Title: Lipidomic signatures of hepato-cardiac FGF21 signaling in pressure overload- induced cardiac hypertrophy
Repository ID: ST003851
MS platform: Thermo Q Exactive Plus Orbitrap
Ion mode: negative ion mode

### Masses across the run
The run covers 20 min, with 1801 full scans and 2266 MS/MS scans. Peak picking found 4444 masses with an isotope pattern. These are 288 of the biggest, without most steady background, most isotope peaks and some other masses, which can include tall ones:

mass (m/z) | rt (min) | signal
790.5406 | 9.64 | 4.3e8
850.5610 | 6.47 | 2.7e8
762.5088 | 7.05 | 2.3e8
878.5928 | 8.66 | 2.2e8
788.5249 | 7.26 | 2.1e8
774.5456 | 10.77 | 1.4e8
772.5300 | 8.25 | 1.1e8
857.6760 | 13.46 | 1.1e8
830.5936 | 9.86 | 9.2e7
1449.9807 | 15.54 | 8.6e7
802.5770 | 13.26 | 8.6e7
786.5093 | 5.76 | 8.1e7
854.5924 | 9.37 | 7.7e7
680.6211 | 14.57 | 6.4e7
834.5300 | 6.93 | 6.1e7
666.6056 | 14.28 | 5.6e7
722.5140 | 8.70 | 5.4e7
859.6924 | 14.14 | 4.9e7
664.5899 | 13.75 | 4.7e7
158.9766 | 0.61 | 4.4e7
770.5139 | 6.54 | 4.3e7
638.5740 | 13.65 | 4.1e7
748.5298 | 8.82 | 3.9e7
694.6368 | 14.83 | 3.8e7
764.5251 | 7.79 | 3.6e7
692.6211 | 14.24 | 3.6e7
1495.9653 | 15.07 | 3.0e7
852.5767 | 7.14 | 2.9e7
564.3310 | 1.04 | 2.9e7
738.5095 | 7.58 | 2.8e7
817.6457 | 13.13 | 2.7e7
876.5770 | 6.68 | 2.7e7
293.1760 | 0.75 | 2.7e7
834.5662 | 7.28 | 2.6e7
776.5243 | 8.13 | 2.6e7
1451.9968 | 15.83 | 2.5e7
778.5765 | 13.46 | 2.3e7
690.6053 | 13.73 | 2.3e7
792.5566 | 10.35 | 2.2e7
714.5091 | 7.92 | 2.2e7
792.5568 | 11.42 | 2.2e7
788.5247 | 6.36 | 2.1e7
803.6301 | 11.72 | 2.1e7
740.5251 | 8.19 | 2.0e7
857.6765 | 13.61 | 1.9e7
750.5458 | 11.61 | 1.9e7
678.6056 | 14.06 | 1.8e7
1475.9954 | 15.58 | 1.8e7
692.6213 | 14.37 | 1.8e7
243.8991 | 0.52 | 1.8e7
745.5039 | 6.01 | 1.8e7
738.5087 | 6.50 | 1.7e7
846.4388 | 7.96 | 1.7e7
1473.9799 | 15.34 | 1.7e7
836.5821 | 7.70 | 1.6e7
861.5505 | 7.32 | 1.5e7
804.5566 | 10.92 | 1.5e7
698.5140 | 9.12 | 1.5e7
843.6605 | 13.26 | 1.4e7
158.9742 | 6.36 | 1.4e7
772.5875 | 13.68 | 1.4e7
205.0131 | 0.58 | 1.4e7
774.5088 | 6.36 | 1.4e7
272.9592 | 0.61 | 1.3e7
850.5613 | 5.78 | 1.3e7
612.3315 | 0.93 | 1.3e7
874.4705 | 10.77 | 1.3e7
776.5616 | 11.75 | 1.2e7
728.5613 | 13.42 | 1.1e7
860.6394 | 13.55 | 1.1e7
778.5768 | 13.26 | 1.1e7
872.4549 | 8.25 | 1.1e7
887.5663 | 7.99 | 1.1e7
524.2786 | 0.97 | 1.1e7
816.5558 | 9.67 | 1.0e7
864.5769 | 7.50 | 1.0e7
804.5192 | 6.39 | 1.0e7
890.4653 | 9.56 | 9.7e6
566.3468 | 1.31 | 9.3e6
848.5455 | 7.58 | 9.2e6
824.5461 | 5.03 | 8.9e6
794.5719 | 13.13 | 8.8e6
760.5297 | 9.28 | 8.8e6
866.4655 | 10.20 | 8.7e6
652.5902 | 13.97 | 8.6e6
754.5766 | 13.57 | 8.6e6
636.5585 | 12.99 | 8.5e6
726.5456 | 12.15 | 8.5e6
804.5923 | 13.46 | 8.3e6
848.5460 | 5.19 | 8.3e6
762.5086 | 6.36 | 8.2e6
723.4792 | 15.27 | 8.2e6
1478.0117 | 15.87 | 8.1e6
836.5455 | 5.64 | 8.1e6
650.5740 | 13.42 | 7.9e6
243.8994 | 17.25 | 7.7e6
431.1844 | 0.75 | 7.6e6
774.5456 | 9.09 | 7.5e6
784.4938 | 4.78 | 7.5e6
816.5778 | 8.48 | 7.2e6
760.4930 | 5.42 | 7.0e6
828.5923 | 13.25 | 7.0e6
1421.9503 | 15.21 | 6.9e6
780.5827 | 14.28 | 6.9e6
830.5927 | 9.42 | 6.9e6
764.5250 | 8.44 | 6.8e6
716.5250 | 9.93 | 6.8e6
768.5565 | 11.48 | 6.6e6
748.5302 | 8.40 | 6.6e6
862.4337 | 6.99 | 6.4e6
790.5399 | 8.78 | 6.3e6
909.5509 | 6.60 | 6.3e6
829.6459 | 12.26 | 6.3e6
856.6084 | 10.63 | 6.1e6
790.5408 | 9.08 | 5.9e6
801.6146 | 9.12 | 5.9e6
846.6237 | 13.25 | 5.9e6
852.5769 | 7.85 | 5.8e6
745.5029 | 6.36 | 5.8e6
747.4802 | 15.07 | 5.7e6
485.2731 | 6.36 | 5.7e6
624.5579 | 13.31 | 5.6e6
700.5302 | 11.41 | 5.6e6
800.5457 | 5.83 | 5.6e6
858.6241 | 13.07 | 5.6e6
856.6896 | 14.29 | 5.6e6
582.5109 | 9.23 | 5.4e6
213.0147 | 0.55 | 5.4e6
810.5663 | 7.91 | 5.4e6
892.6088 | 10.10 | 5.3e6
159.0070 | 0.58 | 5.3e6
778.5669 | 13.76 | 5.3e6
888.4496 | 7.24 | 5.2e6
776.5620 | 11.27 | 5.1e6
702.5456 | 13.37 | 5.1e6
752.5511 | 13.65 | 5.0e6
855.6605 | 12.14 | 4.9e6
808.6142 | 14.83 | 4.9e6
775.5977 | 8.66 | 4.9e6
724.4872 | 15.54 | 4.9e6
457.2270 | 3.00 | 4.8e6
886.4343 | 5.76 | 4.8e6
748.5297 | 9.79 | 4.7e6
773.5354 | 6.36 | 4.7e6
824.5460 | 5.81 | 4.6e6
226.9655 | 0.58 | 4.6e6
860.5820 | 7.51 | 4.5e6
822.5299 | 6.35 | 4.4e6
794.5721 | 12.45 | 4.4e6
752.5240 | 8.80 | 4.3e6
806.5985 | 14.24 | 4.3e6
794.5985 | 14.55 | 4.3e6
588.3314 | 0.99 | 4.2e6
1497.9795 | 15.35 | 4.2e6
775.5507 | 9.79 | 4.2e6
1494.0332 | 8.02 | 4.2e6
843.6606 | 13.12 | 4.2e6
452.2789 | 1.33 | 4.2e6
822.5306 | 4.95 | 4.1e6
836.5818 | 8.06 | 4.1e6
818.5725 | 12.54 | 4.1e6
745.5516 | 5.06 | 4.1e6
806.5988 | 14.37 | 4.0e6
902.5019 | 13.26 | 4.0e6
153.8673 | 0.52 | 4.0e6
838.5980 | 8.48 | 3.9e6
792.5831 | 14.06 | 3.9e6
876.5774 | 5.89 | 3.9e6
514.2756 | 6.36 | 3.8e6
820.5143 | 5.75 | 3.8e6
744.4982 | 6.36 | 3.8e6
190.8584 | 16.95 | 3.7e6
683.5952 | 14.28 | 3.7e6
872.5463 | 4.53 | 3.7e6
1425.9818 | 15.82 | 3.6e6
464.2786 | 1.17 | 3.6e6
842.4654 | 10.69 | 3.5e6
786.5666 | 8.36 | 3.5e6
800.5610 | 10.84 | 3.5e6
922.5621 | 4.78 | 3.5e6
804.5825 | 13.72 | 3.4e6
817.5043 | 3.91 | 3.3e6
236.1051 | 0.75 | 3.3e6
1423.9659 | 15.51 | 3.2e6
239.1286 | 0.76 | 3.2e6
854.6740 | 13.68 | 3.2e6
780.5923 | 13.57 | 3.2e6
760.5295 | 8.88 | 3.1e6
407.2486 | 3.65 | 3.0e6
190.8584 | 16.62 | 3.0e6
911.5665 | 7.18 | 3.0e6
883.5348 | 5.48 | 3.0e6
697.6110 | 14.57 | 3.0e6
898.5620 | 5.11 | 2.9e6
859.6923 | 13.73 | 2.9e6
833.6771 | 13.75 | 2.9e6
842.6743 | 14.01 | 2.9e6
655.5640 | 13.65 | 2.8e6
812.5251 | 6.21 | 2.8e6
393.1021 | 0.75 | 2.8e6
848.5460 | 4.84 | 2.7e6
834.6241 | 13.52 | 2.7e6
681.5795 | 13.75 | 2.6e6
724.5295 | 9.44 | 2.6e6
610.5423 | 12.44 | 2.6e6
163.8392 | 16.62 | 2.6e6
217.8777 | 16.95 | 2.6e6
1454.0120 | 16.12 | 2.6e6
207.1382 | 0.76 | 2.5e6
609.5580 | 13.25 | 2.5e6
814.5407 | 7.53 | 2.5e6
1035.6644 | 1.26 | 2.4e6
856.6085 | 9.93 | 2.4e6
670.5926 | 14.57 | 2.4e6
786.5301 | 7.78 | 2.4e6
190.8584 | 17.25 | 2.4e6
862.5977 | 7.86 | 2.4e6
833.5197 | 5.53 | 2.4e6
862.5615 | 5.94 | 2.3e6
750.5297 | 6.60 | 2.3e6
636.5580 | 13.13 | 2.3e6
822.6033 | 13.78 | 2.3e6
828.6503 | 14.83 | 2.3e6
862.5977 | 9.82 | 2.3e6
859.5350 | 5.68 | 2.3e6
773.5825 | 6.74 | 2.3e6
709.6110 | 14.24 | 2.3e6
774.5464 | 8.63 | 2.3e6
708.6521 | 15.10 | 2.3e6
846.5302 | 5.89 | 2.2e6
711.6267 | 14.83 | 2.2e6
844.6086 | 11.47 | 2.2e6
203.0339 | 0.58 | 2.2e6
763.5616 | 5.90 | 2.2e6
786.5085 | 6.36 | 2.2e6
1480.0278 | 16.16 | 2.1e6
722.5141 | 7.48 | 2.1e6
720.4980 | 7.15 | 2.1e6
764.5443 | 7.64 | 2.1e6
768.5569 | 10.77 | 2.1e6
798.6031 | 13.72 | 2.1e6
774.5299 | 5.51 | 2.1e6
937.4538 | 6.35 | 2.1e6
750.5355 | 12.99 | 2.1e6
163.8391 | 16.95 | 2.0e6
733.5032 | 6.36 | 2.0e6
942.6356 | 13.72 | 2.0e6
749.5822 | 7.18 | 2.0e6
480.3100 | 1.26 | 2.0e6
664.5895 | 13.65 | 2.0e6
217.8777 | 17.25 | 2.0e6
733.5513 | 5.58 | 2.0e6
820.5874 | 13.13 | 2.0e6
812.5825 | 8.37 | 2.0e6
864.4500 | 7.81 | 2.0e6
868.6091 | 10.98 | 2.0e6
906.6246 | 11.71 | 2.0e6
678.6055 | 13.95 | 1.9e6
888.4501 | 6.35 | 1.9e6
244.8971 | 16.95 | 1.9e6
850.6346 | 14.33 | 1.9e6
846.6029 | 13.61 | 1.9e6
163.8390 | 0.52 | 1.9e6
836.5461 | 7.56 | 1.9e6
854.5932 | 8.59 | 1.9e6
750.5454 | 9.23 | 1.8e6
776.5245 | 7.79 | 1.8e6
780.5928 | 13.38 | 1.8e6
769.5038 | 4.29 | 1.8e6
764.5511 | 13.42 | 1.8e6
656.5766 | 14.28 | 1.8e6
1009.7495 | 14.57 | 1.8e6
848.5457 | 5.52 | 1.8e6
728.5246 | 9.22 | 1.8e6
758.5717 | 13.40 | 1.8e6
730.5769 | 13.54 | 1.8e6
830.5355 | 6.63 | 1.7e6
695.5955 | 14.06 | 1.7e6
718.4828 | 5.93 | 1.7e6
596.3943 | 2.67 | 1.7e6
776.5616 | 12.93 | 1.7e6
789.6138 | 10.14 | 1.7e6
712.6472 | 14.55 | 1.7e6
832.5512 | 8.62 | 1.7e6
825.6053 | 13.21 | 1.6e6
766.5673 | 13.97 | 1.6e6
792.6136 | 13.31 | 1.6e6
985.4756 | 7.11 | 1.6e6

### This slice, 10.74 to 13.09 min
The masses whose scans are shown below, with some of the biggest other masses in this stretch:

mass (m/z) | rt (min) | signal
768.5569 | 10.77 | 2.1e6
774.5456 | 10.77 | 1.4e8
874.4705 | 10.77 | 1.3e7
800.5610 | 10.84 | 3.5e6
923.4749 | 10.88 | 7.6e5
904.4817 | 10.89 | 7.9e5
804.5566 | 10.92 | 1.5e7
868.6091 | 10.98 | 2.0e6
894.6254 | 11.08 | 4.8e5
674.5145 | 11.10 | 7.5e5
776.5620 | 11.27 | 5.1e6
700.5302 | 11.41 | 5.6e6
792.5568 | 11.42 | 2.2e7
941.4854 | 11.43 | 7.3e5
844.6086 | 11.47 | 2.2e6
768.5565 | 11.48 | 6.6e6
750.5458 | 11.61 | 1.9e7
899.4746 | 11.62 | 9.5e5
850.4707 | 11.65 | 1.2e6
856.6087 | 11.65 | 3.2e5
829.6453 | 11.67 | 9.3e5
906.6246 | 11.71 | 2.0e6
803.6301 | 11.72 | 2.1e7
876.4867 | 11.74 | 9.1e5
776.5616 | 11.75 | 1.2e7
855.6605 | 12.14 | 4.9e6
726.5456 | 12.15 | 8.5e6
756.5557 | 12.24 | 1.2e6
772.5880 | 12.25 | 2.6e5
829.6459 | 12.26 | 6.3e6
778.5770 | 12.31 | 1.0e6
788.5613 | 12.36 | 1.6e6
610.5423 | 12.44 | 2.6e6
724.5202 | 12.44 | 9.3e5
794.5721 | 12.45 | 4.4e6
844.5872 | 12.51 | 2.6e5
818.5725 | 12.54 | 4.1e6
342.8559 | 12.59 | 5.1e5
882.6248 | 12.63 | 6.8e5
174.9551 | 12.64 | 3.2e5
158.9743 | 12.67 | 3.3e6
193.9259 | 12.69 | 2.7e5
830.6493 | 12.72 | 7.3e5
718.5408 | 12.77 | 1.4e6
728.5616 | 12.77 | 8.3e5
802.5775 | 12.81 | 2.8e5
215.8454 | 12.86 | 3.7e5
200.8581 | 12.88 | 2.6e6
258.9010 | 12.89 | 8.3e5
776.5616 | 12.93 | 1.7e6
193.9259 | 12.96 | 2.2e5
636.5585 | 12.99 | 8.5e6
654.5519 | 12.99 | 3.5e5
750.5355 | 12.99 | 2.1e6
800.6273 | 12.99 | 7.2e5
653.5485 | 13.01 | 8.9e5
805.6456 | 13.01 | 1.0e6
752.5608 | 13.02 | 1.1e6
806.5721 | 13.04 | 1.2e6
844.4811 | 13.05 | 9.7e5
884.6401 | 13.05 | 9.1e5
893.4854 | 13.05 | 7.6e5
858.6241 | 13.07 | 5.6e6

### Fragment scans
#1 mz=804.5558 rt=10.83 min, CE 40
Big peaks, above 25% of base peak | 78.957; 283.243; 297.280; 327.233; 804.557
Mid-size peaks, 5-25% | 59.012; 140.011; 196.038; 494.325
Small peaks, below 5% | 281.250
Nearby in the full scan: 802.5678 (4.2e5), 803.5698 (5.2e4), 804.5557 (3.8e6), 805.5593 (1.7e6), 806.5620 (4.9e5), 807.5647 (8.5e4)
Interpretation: [M-H]- of PE 19:0_22:6, C46H80NO8P (rule-based lipid annotation). Chain lengths come from the fragments; sn-positions and double-bond positions are open.
Fragment ions:
140.011 = C6H4O4-•
196.038 = C5H11NO5P-
283.243 = C21H31-
297.280 = C19H37O2-
327.233 = C22H31O2-
494.325 = C24H49NO7P-
804.557 = precursor

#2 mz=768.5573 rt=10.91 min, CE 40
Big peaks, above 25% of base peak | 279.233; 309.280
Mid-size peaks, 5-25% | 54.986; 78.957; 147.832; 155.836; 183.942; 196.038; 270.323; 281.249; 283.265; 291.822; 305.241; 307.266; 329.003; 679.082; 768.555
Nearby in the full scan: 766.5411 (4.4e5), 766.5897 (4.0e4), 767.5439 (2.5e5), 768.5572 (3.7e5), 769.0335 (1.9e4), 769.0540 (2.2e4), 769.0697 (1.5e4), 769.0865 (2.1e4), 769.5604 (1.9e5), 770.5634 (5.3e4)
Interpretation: phosphatidylethanolamine; PE 18:2_20:1; C43H80NO8P; [M-H]-. Chain lengths come from the fragments; sn-positions and double-bond positions are open.
Fragment ions:
196.038 = C5H11NO5P-
279.233 = C18H31O2-
281.249 = C18H33O2-
283.265 = C18H35O2-
309.280 = C20H37O2-
768.555 = precursor

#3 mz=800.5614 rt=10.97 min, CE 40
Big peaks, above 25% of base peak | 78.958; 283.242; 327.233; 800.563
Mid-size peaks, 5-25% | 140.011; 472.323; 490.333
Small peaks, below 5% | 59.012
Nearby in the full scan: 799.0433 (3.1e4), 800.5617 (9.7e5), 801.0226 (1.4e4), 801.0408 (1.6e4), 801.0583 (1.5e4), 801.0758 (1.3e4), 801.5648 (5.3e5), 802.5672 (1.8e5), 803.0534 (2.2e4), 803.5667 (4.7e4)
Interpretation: C47H79NO7P-; most likely C47H80NO7P as [M-H]-. No structure assigned. Class: Glycerophospholipids.
Fragment ions:
327.233 = C22H31O2-
490.333 = C32H44NO3-
800.563 = precursor

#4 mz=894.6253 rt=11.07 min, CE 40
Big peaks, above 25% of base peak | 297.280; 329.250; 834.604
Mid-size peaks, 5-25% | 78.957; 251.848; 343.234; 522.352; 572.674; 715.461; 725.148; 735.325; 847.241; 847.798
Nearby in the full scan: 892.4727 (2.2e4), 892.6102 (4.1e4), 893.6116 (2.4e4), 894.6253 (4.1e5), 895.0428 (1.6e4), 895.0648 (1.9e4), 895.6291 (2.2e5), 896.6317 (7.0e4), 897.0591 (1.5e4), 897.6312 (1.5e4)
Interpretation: PC 19:0_22:5, C49H88NO8P, [M+HCOO]-; phosphatidylcholine by its class-specific fragments. Chain lengths come from the fragments; sn-positions and double-bond positions are open.
Fragment ions:
297.280 = C19H37O2-
834.604 = C48H85NO8P- loss of C2H4O2

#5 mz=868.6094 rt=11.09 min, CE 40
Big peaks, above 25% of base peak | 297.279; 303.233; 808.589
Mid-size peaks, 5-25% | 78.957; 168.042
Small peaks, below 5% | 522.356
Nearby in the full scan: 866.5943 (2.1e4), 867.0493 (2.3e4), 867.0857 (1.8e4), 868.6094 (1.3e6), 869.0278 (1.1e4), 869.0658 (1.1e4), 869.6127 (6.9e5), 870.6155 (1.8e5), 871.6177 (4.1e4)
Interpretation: Fragments are those of a phosphatidylcholine. Mass fits PC 19:0_20:4, C47H86NO8P, as [M+HCOO]-. Chain lengths come from the fragments; sn-positions and double-bond positions are open.
Fragment ions:
297.279 = C19H37O2-
303.233 = C20H31O2-
522.356 = C26H53NO7P-

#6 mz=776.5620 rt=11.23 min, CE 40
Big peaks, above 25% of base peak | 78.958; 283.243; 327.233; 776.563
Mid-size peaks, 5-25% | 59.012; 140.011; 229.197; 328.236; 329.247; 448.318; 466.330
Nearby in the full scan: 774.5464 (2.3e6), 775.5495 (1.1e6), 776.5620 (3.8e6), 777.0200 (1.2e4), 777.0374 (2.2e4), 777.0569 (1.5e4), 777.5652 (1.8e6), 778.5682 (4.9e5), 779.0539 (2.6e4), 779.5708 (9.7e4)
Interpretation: Tentatively the lipid PE O-40:6 (C45H80NO7P, [M-H]-).
Fragment ions:
229.197 = C17H25-
283.243 = C21H31-
327.233 = C22H31O2-
448.318 = C23H47NO5P-
466.330 = C23H49NO6P-
776.563 = precursor

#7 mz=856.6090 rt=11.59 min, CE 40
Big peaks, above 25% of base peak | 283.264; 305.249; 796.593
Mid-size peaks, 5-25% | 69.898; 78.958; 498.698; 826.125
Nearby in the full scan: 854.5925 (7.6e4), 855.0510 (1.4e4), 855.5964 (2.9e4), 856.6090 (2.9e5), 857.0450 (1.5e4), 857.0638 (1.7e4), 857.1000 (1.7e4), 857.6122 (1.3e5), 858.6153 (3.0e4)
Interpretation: C47H87NO10P-; most likely C46H86NO8P as [M+HCOO]-. No structure assigned. Class: Glycerophospholipids.
Fragment ions:
283.264 = C18H35O2-
305.249 = C20H33O2-

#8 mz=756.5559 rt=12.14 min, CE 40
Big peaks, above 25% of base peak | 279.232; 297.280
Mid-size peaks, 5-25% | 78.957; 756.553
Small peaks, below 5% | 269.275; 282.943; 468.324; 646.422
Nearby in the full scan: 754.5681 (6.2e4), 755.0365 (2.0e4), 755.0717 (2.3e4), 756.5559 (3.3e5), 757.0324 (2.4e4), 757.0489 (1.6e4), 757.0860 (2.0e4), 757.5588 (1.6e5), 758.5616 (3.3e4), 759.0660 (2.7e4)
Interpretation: C42H79NO8P-; most likely C42H80NO8P as [M-H]-. No structure assigned. Class: Glycerophospholipids.
Fragment ions:
279.232 = C18H31O2-
297.280 = C19H37O2-
468.324 = C26H47NO4P-
756.553 = precursor

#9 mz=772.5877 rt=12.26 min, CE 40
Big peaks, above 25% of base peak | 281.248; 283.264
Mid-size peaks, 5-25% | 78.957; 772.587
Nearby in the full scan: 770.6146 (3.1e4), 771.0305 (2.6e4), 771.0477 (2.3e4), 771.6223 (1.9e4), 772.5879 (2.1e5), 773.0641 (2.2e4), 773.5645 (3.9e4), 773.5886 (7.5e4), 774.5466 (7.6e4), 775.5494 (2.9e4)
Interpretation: C43H83NO8P-; most likely C43H84NO8P as [M-H]-. No structure assigned. Class: Glycerophospholipids.
Chance of each structure for C43H84NO8P [M-H]-:
0.07 PE-NMe2(18:1(11Z)/18:0), CCCCCCC=CCCCCCCCCCC(=O)OCC(COP(=O)(O)OCCN(C)C)OC(=O)CCCCCCCCCCCCCCCCC
0.04 CCCCCCCCC=CCCCCCCCC(=O)OC(COC(=O)CCCCCCCCCCCCCCCCC)COP(=O)([O-])OC[N+](C)(C)C
0.89 other
Fragment ions:
281.248 = C18H33O2-
283.264 = C18H35O2-
772.587 = precursor

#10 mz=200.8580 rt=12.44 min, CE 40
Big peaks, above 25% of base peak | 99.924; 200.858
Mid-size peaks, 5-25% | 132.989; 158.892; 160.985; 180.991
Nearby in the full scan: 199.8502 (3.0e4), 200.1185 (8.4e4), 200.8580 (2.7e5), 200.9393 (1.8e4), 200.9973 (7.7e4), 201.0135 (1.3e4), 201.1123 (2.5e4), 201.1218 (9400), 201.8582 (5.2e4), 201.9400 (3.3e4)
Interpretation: Likely inorganic or metal-containing ion.

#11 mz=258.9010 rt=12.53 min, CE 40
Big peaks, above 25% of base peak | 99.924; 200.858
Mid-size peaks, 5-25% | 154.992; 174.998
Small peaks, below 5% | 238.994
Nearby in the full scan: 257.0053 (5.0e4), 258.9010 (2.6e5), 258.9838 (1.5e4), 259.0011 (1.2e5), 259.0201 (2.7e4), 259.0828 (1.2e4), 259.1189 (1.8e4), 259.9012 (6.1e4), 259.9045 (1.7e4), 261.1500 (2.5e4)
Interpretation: Likely inorganic or metal-containing ion.

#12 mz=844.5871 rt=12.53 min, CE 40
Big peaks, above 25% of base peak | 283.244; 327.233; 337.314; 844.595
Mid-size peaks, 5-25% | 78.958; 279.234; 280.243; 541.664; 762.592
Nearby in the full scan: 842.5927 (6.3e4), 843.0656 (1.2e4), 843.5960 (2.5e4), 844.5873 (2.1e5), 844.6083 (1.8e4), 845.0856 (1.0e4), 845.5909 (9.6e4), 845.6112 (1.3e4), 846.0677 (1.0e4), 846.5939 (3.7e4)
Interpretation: Composition C49H83NO8P-; not identified further. Class: Glycerophospholipids.
Fragment ions:
279.234 = C18H31O2-
327.233 = C22H31O2-
762.592 = C46H83O6P-•
844.595 = precursor

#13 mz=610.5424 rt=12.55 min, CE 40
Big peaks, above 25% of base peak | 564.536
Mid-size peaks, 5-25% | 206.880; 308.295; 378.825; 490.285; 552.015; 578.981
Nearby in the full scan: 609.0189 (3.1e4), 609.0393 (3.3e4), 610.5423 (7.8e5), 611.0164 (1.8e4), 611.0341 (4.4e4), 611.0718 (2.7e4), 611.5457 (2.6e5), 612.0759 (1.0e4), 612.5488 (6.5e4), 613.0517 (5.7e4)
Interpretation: Composition C37H72NO5-; not identified further. Class: Sphingolipids.
Fragment ions:
308.295 = C20H38NO-
564.536 = C36H70NO3- loss of CH2O2

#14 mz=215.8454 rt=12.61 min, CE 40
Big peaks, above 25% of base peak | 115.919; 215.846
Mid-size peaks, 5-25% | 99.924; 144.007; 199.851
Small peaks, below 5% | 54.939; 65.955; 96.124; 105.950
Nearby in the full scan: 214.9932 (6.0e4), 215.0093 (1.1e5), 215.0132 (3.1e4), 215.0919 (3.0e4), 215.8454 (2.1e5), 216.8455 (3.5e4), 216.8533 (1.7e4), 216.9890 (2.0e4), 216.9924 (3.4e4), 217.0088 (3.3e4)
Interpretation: Likely inorganic or metal-containing ion.

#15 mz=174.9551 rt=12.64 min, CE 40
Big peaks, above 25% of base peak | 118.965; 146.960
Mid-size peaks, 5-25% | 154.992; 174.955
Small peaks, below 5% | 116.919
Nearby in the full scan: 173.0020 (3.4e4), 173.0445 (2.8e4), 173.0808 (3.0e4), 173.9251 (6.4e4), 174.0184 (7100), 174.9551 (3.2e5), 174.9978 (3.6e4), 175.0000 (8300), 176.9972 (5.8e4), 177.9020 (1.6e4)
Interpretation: Likely inorganic or metal-containing ion.

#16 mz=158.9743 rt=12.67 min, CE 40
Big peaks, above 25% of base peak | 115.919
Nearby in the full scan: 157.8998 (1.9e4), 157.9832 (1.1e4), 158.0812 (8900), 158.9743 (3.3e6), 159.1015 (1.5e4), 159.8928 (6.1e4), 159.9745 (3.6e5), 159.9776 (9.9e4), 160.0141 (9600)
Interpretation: Likely inorganic or metal-containing ion.

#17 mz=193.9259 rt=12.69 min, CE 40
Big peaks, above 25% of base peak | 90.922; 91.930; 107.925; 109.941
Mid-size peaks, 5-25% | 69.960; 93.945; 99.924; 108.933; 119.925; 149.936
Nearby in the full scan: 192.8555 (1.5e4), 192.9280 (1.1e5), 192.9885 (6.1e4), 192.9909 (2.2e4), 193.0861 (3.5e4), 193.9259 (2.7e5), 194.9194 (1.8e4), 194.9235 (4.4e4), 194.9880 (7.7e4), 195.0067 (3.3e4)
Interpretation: Likely inorganic or metal-containing ion.

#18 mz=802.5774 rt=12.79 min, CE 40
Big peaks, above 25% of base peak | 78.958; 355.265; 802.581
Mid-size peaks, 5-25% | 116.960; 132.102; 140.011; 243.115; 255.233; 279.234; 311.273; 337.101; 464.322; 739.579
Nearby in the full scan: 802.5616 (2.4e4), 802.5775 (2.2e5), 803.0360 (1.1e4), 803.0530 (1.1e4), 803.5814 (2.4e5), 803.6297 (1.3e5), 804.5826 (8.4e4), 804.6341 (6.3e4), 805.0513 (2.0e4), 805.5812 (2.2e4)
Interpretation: C47H81NO7P-; most likely C47H82NO7P as [M-H]-. No structure assigned. Class: Glycerophospholipids.
Fragment ions:
132.102 = C6H14NO2-
140.011 = C6H4O4-•
243.115 = C12H20O3P-
255.233 = C16H31O2-
355.265 = C24H35O2-
802.581 = precursor

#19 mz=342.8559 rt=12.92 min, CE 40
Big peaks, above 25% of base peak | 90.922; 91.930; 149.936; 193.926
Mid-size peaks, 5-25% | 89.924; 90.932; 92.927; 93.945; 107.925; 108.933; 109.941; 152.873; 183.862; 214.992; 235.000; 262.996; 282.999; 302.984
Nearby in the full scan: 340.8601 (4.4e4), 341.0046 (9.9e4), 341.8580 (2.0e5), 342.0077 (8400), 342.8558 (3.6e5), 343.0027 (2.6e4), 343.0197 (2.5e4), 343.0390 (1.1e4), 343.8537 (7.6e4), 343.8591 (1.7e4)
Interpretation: Likely inorganic or metal-containing ion.

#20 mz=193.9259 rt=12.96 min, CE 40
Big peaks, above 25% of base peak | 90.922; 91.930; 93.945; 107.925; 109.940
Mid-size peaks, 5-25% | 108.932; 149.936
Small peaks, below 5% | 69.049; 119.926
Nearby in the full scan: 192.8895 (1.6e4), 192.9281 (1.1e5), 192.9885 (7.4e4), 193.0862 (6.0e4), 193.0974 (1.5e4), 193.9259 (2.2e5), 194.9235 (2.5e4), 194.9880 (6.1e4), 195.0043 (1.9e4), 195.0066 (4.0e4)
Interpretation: Likely inorganic or metal-containing ion.

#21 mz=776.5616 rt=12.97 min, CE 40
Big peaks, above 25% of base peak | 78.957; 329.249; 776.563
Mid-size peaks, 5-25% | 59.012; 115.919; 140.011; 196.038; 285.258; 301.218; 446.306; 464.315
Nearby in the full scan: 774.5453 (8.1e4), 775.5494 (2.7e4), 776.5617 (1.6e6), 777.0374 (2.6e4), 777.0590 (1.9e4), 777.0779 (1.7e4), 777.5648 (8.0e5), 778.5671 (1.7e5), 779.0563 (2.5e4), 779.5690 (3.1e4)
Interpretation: C45H79NO7P-; most likely C45H80NO7P as [M-H]-. No structure assigned. Class: Glycerophospholipids.
Fragment ions:
140.011 = C2H7NO4P-
196.038 = C5H11NO5P-
285.258 = C21H33-
301.218 = C20H29O2-
329.249 = C22H33O2-
464.315 = C23H47NO6P-
776.563 = precursor

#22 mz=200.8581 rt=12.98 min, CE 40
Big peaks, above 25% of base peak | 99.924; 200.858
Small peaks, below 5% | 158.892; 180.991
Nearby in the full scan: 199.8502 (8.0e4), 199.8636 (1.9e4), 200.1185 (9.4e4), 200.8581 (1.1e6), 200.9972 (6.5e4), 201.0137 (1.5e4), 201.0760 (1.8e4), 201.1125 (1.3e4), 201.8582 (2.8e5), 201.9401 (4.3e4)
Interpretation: Likely inorganic or metal-containing ion.

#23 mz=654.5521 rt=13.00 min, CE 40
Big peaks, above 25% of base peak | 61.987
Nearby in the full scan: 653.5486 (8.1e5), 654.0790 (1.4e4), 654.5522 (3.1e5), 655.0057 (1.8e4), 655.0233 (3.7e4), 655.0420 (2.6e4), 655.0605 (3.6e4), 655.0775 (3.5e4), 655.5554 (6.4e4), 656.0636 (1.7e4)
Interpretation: Likely inorganic or metal-containing ion.

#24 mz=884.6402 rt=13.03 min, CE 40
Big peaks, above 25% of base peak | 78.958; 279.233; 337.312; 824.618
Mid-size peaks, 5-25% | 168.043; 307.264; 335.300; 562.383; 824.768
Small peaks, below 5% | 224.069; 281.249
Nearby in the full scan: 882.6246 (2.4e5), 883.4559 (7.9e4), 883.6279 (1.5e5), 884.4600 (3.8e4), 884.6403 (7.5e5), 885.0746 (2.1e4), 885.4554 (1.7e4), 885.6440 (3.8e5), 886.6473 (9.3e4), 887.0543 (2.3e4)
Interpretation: Lipid: PC 18:2_22:1 (C48H90NO8P, [M+HCOO]-). Double-bond positions are not determined.
Fragment ions:
168.043 = C4H11NO4P-
224.069 = C7H15NO5P-
279.233 = C18H31O2-
281.249 = C18H33O2-
307.264 = C20H35O2-
337.312 = C22H41O2-
824.618 = C47H87NO8P- loss of C2H4O2

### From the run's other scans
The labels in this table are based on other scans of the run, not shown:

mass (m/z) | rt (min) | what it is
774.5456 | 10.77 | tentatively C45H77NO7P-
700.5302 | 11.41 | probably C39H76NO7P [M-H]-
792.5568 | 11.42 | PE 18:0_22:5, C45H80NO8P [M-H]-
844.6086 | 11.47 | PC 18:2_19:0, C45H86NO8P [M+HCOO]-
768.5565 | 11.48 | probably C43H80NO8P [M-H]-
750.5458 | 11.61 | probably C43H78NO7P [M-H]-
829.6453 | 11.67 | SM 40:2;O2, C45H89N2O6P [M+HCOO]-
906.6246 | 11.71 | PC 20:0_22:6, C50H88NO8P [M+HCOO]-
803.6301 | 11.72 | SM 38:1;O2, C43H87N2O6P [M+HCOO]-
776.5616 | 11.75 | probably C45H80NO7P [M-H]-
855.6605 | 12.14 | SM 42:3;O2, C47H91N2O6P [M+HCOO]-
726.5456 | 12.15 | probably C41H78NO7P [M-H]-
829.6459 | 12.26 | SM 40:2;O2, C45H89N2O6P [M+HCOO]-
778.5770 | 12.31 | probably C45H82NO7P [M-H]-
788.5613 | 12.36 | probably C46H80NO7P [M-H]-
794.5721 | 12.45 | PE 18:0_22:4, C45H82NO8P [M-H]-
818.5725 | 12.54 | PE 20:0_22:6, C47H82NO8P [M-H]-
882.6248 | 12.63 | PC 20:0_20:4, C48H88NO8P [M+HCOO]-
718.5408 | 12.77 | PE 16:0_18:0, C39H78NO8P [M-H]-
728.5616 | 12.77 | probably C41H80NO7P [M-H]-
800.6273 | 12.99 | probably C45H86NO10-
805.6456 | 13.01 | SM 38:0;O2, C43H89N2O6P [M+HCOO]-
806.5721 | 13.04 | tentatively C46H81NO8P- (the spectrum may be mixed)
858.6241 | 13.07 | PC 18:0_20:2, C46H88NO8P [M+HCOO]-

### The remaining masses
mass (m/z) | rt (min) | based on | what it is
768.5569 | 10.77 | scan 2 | PE 18:2_20:1, C43H80NO8P [M-H]-
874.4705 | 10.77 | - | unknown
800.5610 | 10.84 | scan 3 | probably C47H80NO7P [M-H]-
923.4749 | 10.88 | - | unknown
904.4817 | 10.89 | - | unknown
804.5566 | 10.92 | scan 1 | PE 19:0_22:6, C46H80NO8P [M-H]-
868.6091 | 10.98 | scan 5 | PC 19:0_20:4, C47H86NO8P [M+HCOO]-
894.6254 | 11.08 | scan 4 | PC 19:0_22:5, C49H88NO8P [M+HCOO]-
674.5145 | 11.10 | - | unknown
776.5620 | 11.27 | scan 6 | tentatively PE O-40:6, C45H80NO7P [M-H]-
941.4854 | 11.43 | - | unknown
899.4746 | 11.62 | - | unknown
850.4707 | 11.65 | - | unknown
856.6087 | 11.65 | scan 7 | probably C46H86NO8P [M+HCOO]-
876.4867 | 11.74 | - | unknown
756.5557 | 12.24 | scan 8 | probably C42H80NO8P [M-H]-
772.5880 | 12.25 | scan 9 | probably C43H84NO8P [M-H]-
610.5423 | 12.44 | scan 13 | C37H72NO5-
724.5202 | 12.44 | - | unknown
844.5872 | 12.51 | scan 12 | C49H83NO8P-
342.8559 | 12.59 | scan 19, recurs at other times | probably an inorganic or metal-containing ion (perhaps background, or a peak's tail)
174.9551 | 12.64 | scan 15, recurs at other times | probably an inorganic or metal-containing ion (perhaps background, or a peak's tail)
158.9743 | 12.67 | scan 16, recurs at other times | probably an inorganic or metal-containing ion (perhaps background, or a peak's tail)
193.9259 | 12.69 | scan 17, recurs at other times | probably an inorganic or metal-containing ion (perhaps background, or a peak's tail)
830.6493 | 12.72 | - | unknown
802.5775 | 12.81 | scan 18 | probably C47H82NO7P [M-H]-
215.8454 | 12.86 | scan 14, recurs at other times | probably an inorganic or metal-containing ion (perhaps background, or a peak's tail)
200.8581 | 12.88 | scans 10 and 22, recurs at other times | probably an inorganic or metal-containing ion (perhaps background, or a peak's tail)
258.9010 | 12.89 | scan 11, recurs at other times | probably an inorganic or metal-containing ion (perhaps background, or a peak's tail)
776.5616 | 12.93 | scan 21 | probably C45H80NO7P [M-H]-
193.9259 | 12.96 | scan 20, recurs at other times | probably an inorganic or metal-containing ion (perhaps background, or a peak's tail)
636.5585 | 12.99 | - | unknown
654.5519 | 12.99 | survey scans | probably an isotope peak of 653.5485
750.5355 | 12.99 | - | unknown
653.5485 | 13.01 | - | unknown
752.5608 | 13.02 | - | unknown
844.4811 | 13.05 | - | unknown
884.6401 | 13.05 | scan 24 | PC 18:2_22:1, C48H90NO8P [M+HCOO]-
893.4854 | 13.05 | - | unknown